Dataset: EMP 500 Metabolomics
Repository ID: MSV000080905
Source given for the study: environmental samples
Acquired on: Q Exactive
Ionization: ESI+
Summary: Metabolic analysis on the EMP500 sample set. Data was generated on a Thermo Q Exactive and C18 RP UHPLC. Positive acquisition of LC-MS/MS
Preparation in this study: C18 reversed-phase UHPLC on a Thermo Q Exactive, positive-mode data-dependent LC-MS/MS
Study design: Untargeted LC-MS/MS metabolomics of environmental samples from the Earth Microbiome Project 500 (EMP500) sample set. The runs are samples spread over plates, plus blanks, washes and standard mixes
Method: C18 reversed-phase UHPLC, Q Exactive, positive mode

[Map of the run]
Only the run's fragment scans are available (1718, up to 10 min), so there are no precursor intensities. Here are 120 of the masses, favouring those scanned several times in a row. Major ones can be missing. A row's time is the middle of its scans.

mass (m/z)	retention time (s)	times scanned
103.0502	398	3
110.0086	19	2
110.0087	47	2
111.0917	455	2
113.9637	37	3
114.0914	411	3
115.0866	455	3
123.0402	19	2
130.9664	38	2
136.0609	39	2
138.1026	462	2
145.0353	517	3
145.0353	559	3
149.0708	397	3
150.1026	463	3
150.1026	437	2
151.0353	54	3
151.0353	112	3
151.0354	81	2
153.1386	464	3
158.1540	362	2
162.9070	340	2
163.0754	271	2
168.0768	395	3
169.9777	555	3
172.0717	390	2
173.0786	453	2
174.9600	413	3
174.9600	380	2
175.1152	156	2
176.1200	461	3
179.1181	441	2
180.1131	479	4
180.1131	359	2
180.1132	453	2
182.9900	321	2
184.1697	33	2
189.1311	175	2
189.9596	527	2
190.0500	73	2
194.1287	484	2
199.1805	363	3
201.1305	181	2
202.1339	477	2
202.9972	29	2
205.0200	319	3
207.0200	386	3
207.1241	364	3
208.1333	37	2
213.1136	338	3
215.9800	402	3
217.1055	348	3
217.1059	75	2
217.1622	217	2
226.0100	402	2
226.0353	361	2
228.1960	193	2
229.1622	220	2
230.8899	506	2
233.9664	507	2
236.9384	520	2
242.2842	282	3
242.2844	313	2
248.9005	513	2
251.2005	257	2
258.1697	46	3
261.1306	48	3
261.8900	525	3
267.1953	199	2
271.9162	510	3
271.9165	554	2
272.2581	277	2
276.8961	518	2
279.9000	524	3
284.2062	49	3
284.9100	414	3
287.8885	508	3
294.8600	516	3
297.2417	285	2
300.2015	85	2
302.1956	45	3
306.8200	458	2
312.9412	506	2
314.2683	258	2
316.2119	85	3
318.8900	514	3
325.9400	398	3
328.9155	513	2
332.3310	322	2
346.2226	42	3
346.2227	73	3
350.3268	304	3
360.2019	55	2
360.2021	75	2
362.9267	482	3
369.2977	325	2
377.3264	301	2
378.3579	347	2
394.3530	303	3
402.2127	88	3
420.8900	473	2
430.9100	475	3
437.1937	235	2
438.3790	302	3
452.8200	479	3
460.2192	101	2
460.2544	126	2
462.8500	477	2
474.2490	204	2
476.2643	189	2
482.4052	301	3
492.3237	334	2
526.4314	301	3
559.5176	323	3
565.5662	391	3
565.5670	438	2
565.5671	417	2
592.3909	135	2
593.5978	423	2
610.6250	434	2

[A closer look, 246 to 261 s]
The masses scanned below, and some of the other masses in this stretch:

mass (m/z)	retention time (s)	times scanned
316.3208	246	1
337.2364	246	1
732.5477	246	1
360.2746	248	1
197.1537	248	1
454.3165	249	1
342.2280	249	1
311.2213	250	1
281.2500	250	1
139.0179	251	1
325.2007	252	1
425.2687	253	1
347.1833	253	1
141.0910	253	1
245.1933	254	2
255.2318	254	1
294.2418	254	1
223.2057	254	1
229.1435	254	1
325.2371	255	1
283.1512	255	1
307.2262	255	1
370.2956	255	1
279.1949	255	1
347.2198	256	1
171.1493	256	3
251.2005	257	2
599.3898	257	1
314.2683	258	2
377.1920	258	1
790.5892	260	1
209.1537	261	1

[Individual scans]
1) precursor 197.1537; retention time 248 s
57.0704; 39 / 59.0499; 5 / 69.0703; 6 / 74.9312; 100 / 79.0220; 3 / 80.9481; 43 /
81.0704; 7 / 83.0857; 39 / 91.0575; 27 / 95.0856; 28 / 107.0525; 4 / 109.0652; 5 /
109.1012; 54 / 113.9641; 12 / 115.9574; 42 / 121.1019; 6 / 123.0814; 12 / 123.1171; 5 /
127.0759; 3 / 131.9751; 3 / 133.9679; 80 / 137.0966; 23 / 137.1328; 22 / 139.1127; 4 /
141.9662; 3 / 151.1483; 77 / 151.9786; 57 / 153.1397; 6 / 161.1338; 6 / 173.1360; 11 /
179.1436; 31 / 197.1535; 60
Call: C12H21O2+; most likely C12H20O2 as [M+H]+. No structure assigned.

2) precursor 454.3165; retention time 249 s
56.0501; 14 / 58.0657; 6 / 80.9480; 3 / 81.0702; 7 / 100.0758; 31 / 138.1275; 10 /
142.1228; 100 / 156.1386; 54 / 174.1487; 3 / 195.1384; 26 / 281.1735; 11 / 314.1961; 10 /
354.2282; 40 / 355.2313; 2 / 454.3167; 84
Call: C25H44NO6+; most likely C25H43NO6 as [M+H]+. No structure assigned.
Peaks:
- m/z 56.0501 C3H6N+
- m/z 58.0657 C3H8N+
- m/z 81.0702 C6H9+
- m/z 100.0758 C5H10NO+
- m/z 138.1275 C9H16N+
- m/z 142.1228 C8H16NO+
- m/z 156.1386 C9H18NO+
- m/z 195.1384 C12H19O2+
- m/z 281.1735 C16H25O4+ (C9H19NO2 lost)
- m/z 314.1961 C16H28NO5+ (C9H16O lost)
- m/z 354.2282 C19H32NO5+ (C6H12O lost)
- m/z 454.3167 C25H44NO6+ precursor

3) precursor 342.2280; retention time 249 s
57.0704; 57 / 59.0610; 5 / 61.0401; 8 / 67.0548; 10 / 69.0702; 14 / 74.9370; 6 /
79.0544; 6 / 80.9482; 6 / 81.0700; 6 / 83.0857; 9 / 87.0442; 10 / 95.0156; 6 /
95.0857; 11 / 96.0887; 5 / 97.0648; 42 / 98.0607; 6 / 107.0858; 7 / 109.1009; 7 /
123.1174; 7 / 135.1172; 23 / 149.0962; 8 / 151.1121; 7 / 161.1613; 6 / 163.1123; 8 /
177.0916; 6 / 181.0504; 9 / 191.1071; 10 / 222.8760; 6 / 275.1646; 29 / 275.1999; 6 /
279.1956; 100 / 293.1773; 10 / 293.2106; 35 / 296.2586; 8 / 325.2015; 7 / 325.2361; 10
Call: Ion formula probably C18H32NO5+.
Peaks:
- m/z 57.0704 C4H9+
- m/z 67.0548 C5H7+
- m/z 69.0702 C5H9+
- m/z 79.0544 C6H7+
- m/z 81.0700 C6H9+
- m/z 83.0857 C6H11+
- m/z 87.0442 C4H7O2+
- m/z 95.0857 C7H11+
- m/z 97.0648 C6H9O+
- m/z 98.0607 C5H8NO+
- m/z 107.0858 C8H11+
- m/z 109.1009 C8H13+
- m/z 123.1174 C9H15+
- m/z 135.1172 C10H15+
- m/z 149.0962 C10H13O+ (C8H19NO4 lost)
- m/z 151.1121 C10H15O+ (C8H17NO4 lost)
- m/z 163.1123 C11H15O+ (C7H17NO4 lost)
- m/z 177.0916 C11H13O2+
- m/z 181.0504 C9H9O4+
- m/z 275.1646 C17H23O3+
- m/z 279.1956 C17H27O3+ (CH5NO2 lost)
- m/z 325.2015 C18H29O5+ (NH3 lost)

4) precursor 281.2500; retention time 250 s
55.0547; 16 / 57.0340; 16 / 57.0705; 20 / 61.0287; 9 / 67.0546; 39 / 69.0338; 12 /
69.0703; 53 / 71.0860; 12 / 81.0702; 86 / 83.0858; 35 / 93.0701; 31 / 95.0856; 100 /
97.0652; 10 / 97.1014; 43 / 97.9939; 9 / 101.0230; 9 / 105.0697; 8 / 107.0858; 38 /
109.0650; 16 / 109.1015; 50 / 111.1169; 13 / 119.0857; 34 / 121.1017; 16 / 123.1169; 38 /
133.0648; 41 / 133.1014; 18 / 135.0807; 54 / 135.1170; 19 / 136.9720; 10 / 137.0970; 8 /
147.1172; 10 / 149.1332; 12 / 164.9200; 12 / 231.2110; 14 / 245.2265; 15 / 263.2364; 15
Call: Low-mass fragments fit 149.1332 C11H17+, 137.0970 C9H13O+, 121.1017 C9H13+, 81.0702 C6H9+, 71.0860 C5H11+, 69.0703 C5H9+, 69.0338 C4H5O+, 67.0546 C5H7+, 61.0287 C2H5O2+, 57.0705 C4H9+, 57.0340 C3H5O+, 55.0547 C4H7+.

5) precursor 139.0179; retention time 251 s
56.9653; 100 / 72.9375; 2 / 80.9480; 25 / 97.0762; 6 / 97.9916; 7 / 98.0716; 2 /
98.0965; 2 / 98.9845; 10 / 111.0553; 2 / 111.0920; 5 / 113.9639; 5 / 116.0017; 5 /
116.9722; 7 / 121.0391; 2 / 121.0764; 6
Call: Probably not a sample metabolite as such: calcium adduct ion, CaC4H7N2O+. This scan alone may not settle the call.

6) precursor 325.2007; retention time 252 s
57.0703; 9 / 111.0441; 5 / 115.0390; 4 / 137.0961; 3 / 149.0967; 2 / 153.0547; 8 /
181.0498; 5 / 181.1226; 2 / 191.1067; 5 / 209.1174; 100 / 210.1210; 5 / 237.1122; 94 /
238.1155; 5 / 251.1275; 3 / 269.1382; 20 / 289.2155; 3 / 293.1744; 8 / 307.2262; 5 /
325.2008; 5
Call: C18H29O5+; most likely C18H28O5 as [M+H]+. No structure assigned.
Peaks:
- m/z 57.0703 C4H9+
- m/z 111.0441 C6H7O2+
- m/z 153.0547 C8H9O3+ (C10H20O2 lost)
- m/z 181.0498 C9H9O4+ (C9H20O lost)
- m/z 191.1067 C12H15O2+ (C6H14O3 lost)
- m/z 209.1174 C12H17O3+ (C6H12O2 lost)
- m/z 237.1122 C13H17O4+ (C5H12O lost)
- m/z 269.1382 C14H21O5+ (C4H8 lost)
- m/z 293.1744 C17H25O4+ (CH4O lost)
- m/z 325.2008 C18H29O5+ precursor

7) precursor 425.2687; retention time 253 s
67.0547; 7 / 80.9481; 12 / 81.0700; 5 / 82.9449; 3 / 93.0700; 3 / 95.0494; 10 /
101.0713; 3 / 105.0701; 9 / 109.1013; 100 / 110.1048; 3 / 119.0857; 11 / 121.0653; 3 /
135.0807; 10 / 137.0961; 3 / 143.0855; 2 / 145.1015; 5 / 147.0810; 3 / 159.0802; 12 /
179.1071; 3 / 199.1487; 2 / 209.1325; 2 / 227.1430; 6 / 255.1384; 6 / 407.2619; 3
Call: Tentatively Apo-10a(2)-fucoxanthinal, CC(C=CC=O)=CC=CC=C(C)C=CC=C(C)C(=O)CC12OC1(C)CC(O)CC2(C)C or a related isomer (C27H36O4, [M+H]+). Class: Prenol lipids.
Peaks:
- m/z 67.0547 C5H7+
- m/z 81.0700 C6H9+
- m/z 95.0494 C6H7O+
- m/z 105.0701 C8H9+
- m/z 109.1013 C8H13+
- m/z 119.0857 C9H11+
- m/z 135.0807 C9H11O+
- m/z 145.1015 C11H13+
- m/z 159.0802 C11H11O+
- m/z 227.1430 C16H19O+ (C11H18O3 lost)
- m/z 255.1384 C17H19O2+ (C10H18O2 lost)
Chance of each structure for C27H36O4 [M+H]+:
- Apo-10a(2)-fucoxanthinal, CC(C=CC=O)=CC=CC=C(C)C=CC=C(C)C(=O)CC12OC1(C)CC(O)CC2(C)C, p=0.40
- CC(C=CC=O)=CC=CC=C(C)C=CC=C(C)C(=O)CC(=O)C1(C)CC(O)CC1(C)C (in silico), p=0.05
- something else, p=0.55

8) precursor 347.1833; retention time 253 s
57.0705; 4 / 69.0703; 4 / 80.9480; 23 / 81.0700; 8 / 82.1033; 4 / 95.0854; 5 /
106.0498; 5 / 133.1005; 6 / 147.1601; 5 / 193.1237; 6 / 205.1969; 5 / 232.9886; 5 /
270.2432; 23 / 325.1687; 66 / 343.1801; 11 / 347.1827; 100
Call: Comes out with scan 6, and the two masses fit one molecule, C18H28O5, as [M+H]+ there and [M+Na]+ here. Going by this scan only: Low-mass fragments fit 147.1601 C6H19N4+, 133.1005 C10H13+, 106.0498 C3H8NO3+, 95.0854 C7H11+, 81.0700 C6H9+, 69.0703 C5H9+, 57.0705 C4H9+.

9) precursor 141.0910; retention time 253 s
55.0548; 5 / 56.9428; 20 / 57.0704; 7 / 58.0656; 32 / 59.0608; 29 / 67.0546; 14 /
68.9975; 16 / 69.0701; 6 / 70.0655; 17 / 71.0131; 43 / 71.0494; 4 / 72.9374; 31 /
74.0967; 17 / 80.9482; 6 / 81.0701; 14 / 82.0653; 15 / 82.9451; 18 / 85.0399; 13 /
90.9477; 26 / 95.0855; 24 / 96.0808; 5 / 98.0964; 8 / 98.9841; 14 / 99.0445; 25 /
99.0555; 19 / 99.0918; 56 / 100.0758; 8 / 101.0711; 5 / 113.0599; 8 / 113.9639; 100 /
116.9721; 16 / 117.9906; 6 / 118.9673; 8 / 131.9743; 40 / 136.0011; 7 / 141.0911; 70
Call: Losses from the precursor: C3H6 to 99.0445, CH2O2 to 95.0855, C2H4O2 to 81.0701. Low-mass fragments fit 99.0918 C5H11N2+, 99.0555 C4H7N2O+, 99.0445 C5H7O2+, 96.0808 C6H10N+, 95.0855 C7H11+, 85.0399 C3H5N2O+, 82.0653 C5H8N+, 81.0701 C6H9+, 71.0131 C3H3O2+, 70.0655 C4H8N+, 69.0701 C5H9+, 67.0546 C5H7+, 57.0704 C4H9+, 55.0548 C4H7+. Possible markers: 70.0655 (proline immonium).

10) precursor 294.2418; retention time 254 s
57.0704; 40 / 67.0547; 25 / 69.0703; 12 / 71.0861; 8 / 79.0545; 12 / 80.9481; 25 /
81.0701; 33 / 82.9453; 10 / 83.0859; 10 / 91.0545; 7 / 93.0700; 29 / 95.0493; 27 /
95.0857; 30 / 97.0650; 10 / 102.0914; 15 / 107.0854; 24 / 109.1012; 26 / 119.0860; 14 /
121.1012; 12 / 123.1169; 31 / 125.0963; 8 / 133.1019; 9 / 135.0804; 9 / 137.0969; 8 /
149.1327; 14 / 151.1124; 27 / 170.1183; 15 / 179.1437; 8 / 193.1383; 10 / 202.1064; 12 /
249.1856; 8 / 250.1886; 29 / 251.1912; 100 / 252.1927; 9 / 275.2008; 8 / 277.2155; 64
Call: Ion formula probably C18H32NO2+.
Peaks:
- m/z 57.0704 C4H9+
- m/z 67.0547 C5H7+
- m/z 69.0703 C5H9+
- m/z 71.0861 C5H11+
- m/z 79.0545 C6H7+
- m/z 81.0701 C6H9+
- m/z 83.0859 C6H11+
- m/z 91.0545 C7H7+
- m/z 93.0700 C7H9+
- m/z 95.0493 C6H7O+ (C12H25NO lost)
- m/z 95.0857 C7H11+ (C11H21NO2 lost)
- m/z 97.0650 C6H9O+ (C12H23NO lost)
- m/z 102.0914 C5H12NO+ (C13H20O lost)
- m/z 107.0854 C8H11+ (C10H21NO2 lost)
- m/z 109.1012 C8H13+ (C10H19NO2 lost)
- m/z 119.0860 C9H11+ (C9H21NO2 lost)
- m/z 121.1012 C9H13+ (C9H19NO2 lost)
- m/z 123.1169 C9H15+ (C9H17NO2 lost)
- m/z 125.0963 C8H13O+ (C10H19NO lost)
- m/z 133.1019 C10H13+ (C8H19NO2 lost)
- m/z 135.0804 C9H11O+ (C9H21NO lost)
- m/z 137.0969 C9H13O+ (C9H19NO lost)
- m/z 149.1327 C11H17+ (C7H15NO2 lost)
- m/z 151.1124 C10H15O+ (C8H17NO lost)
- m/z 170.1183 C9H16NO2+ (C9H16 lost)
- m/z 179.1437 C12H19O+ (C6H13NO lost)
- m/z 249.1856 C16H25O2+ (C2H7N lost)
- m/z 277.2155 C18H29O2+ (NH3 lost)

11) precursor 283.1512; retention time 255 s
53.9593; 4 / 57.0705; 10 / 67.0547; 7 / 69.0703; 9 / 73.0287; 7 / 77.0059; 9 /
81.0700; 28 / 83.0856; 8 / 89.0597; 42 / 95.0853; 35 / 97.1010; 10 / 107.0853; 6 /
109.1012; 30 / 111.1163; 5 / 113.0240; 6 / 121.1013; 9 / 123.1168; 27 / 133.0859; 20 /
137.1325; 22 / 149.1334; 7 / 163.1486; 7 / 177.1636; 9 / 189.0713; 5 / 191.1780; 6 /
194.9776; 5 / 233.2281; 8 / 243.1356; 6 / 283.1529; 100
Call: C13H24NaO5+; most likely C13H24O5 as [M+Na]+. No structure assigned. Another ion of the same compound would help confirm this.
Peaks:
- m/z 57.0705 C4H9+
- m/z 67.0547 C5H7+
- m/z 69.0703 C5H9+
- m/z 73.0287 C3H5O2+
- m/z 81.0700 C6H9+
- m/z 83.0856 C6H11+
- m/z 89.0597 C4H9O2+ (C9H15NaO3 lost)
- m/z 95.0853 C7H11+ (C6H13NaO5 lost)
- m/z 97.1010 C7H13+ (C6H11NaO5 lost)
- m/z 107.0853 C8H11+
- m/z 109.1012 C8H13+ (C5H11NaO5 lost)
- m/z 111.1163 C8H15+ (C5H9NaO5 lost)
- m/z 113.0240 C5H5O3+
- m/z 121.1013 C9H13+
- m/z 123.1168 C9H15+ (C4H9NaO5 lost)
- m/z 133.0859 C6H13O3+ (C7H11NaO2 lost)
- m/z 137.1325 C10H17+ (C3H7NaO5 lost)
- m/z 149.1334 C11H17+
- m/z 163.1486 C12H19+
- m/z 283.1529 C13H24NaO5+ precursor

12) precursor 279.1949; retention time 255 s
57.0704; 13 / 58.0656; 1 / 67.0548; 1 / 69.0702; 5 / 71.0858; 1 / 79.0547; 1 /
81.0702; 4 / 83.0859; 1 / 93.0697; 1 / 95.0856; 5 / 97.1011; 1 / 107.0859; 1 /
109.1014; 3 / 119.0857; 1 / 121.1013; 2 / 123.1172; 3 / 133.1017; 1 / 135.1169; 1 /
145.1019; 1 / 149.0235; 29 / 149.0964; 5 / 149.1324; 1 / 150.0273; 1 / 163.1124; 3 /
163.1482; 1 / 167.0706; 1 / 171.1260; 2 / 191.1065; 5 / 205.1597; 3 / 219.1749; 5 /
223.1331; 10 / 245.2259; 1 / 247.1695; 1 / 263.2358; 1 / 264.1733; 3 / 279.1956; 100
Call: C17H27O3+; most likely C17H26O3 as [M+H]+. No structure assigned.
Peaks:
- m/z 57.0704 C4H9+
- m/z 67.0548 C5H7+
- m/z 69.0702 C5H9+
- m/z 81.0702 C6H9+ (C11H18O3 lost)
- m/z 93.0697 C7H9+ (C10H18O3 lost)
- m/z 95.0856 C7H11+ (C10H16O3 lost)
- m/z 109.1014 C8H13+ (C9H14O3 lost)
- m/z 121.1013 C9H13+ (C8H14O3 lost)
- m/z 123.1172 C9H15+ (C8H12O3 lost)
- m/z 135.1169 C10H15+ (C7H12O3 lost)
- m/z 149.0964 C10H13O+ (C7H14O2 lost)
- m/z 163.1124 C11H15O+ (C6H12O2 lost)
- m/z 191.1065 C12H15O2+ (C5H12O lost)
- m/z 205.1597 C14H21O+ (C3H6O2 lost)
- m/z 219.1749 C15H23O+ (C2H4O2 lost)
- m/z 223.1331 C13H19O3+ (C4H8 lost)
- m/z 247.1695 C16H23O2+ (CH4O lost)
- m/z 279.1956 C17H27O3+ precursor

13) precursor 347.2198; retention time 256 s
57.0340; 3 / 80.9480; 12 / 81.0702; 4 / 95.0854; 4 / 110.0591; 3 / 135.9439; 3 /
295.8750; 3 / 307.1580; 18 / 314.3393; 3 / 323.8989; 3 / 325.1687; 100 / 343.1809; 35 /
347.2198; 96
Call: Ion formula probably C21H31O4+. This scan alone may not settle the call. Much of the strong signal is not assigned to this ion.

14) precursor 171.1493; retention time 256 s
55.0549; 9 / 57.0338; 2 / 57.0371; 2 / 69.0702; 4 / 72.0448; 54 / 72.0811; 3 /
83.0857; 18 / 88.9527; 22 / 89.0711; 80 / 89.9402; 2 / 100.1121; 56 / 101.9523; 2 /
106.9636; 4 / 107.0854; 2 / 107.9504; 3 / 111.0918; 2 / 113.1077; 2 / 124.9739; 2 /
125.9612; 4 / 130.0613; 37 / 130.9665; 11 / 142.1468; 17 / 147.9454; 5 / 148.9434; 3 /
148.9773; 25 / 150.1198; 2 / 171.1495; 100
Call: C9H19N2O+; most likely C9H18N2O as [M+H]+. No structure assigned.
Peaks:
- m/z 55.0549 C4H7+ (C5H12N2O lost)
- m/z 69.0702 C5H9+ (C4H10N2O lost)
- m/z 72.0448 C3H6NO+ (C6H13N lost)
- m/z 83.0857 C6H11+ (C3H8N2O lost)
- m/z 89.0711 C3H9N2O+ (C6H10 lost)
- m/z 100.1121 C6H14N+ (C3H5NO lost)
- m/z 171.1495 C9H19N2O+ precursor

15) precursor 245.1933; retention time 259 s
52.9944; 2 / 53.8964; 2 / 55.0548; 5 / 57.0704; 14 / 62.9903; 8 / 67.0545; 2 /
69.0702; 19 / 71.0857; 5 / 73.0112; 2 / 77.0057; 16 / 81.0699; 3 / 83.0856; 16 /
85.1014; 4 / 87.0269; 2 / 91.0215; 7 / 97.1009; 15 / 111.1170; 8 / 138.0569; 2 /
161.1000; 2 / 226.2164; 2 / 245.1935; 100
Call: C14H29OS+; most likely C14H28OS as [M+H]+. No structure assigned.
Peaks:
- m/z 55.0548 C4H7+ (C10H22OS lost)
- m/z 57.0704 C4H9+ (C10H20OS lost)
- m/z 62.9903 CH3OS+ (C13H26 lost)
- m/z 67.0545 C5H7+
- m/z 69.0702 C5H9+ (C9H20OS lost)
- m/z 71.0857 C5H11+ (C9H18OS lost)
- m/z 73.0112 C3H5S+ (C11H24O lost)
- m/z 77.0057 C2H5OS+ (C12H24 lost)
- m/z 81.0699 C6H9+
- m/z 83.0856 C6H11+ (C8H18OS lost)
- m/z 85.1014 C6H13+ (C8H16OS lost)
- m/z 87.0269 C4H7S+ (C10H22O lost)
- m/z 91.0215 C3H7OS+ (C11H22 lost)
- m/z 97.1009 C7H13+ (C7H16OS lost)
- m/z 111.1170 C8H15+ (C6H14OS lost)
- m/z 161.1000 C8H17OS+ (C6H12 lost)
- m/z 245.1935 C14H29OS+ precursor

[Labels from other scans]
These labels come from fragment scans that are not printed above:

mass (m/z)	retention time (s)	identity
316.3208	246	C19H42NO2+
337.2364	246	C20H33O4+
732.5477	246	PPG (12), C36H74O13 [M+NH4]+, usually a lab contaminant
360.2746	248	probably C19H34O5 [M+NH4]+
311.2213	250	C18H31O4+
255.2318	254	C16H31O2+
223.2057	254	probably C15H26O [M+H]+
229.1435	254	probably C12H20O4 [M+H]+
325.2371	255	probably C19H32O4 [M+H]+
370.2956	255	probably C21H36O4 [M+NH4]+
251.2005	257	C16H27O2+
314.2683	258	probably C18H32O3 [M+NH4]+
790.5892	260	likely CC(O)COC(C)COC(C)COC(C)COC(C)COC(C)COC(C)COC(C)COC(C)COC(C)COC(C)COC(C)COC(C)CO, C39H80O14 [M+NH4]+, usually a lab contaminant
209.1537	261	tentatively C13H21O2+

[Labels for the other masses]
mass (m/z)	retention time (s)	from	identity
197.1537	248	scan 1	probably C12H20O2 [M+H]+
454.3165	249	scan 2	probably C25H43NO6 [M+H]+
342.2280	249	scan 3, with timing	probably [M+NH4]+ of the molecule that gives 325.2007 (C18H28O5)
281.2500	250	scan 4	no label
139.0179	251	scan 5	probably a calcium adduct ion
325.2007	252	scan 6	probably C18H28O5 [M+H]+
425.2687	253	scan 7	tentatively Apo-10a(2)-fucoxanthinal or an isomer, C27H36O4 [M+H]+
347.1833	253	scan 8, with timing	probably [M+Na]+ of the molecule that gives 325.2007 (C18H28O5)
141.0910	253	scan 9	no label
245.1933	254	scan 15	probably C14H28OS [M+H]+
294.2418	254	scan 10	tentatively C18H32NO2+
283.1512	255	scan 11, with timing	probably C13H24O5 [M+Na]+, though it may just be [M+K]+ of the molecule that gives 245.1933 (C14H28OS)
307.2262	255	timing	probably [M+H-H2O]+ of the molecule that gives 325.2371 (C19H32O4)
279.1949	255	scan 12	probably C17H26O3 [M+H]+
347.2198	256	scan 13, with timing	tentatively C21H31O4+ (the spectrum may be mixed), though it may just be [M+Na]+ of the molecule that gives 325.2371 (C19H32O4)
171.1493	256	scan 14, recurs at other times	probably C9H18N2O [M+H]+ (perhaps background, or a peak's tail)
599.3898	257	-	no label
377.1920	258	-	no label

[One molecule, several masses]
- At 252 s, 3 masses probably come from one molecule, C18H28O5: 325.2007 [M+H]+, 347.1833 [M+Na]+ and 342.2280 [M+NH4]+.
- At 255 s, 2 masses probably come from one molecule, C19H32O4: 325.2371 [M+H]+ and 307.2262 [M+H-H2O]+.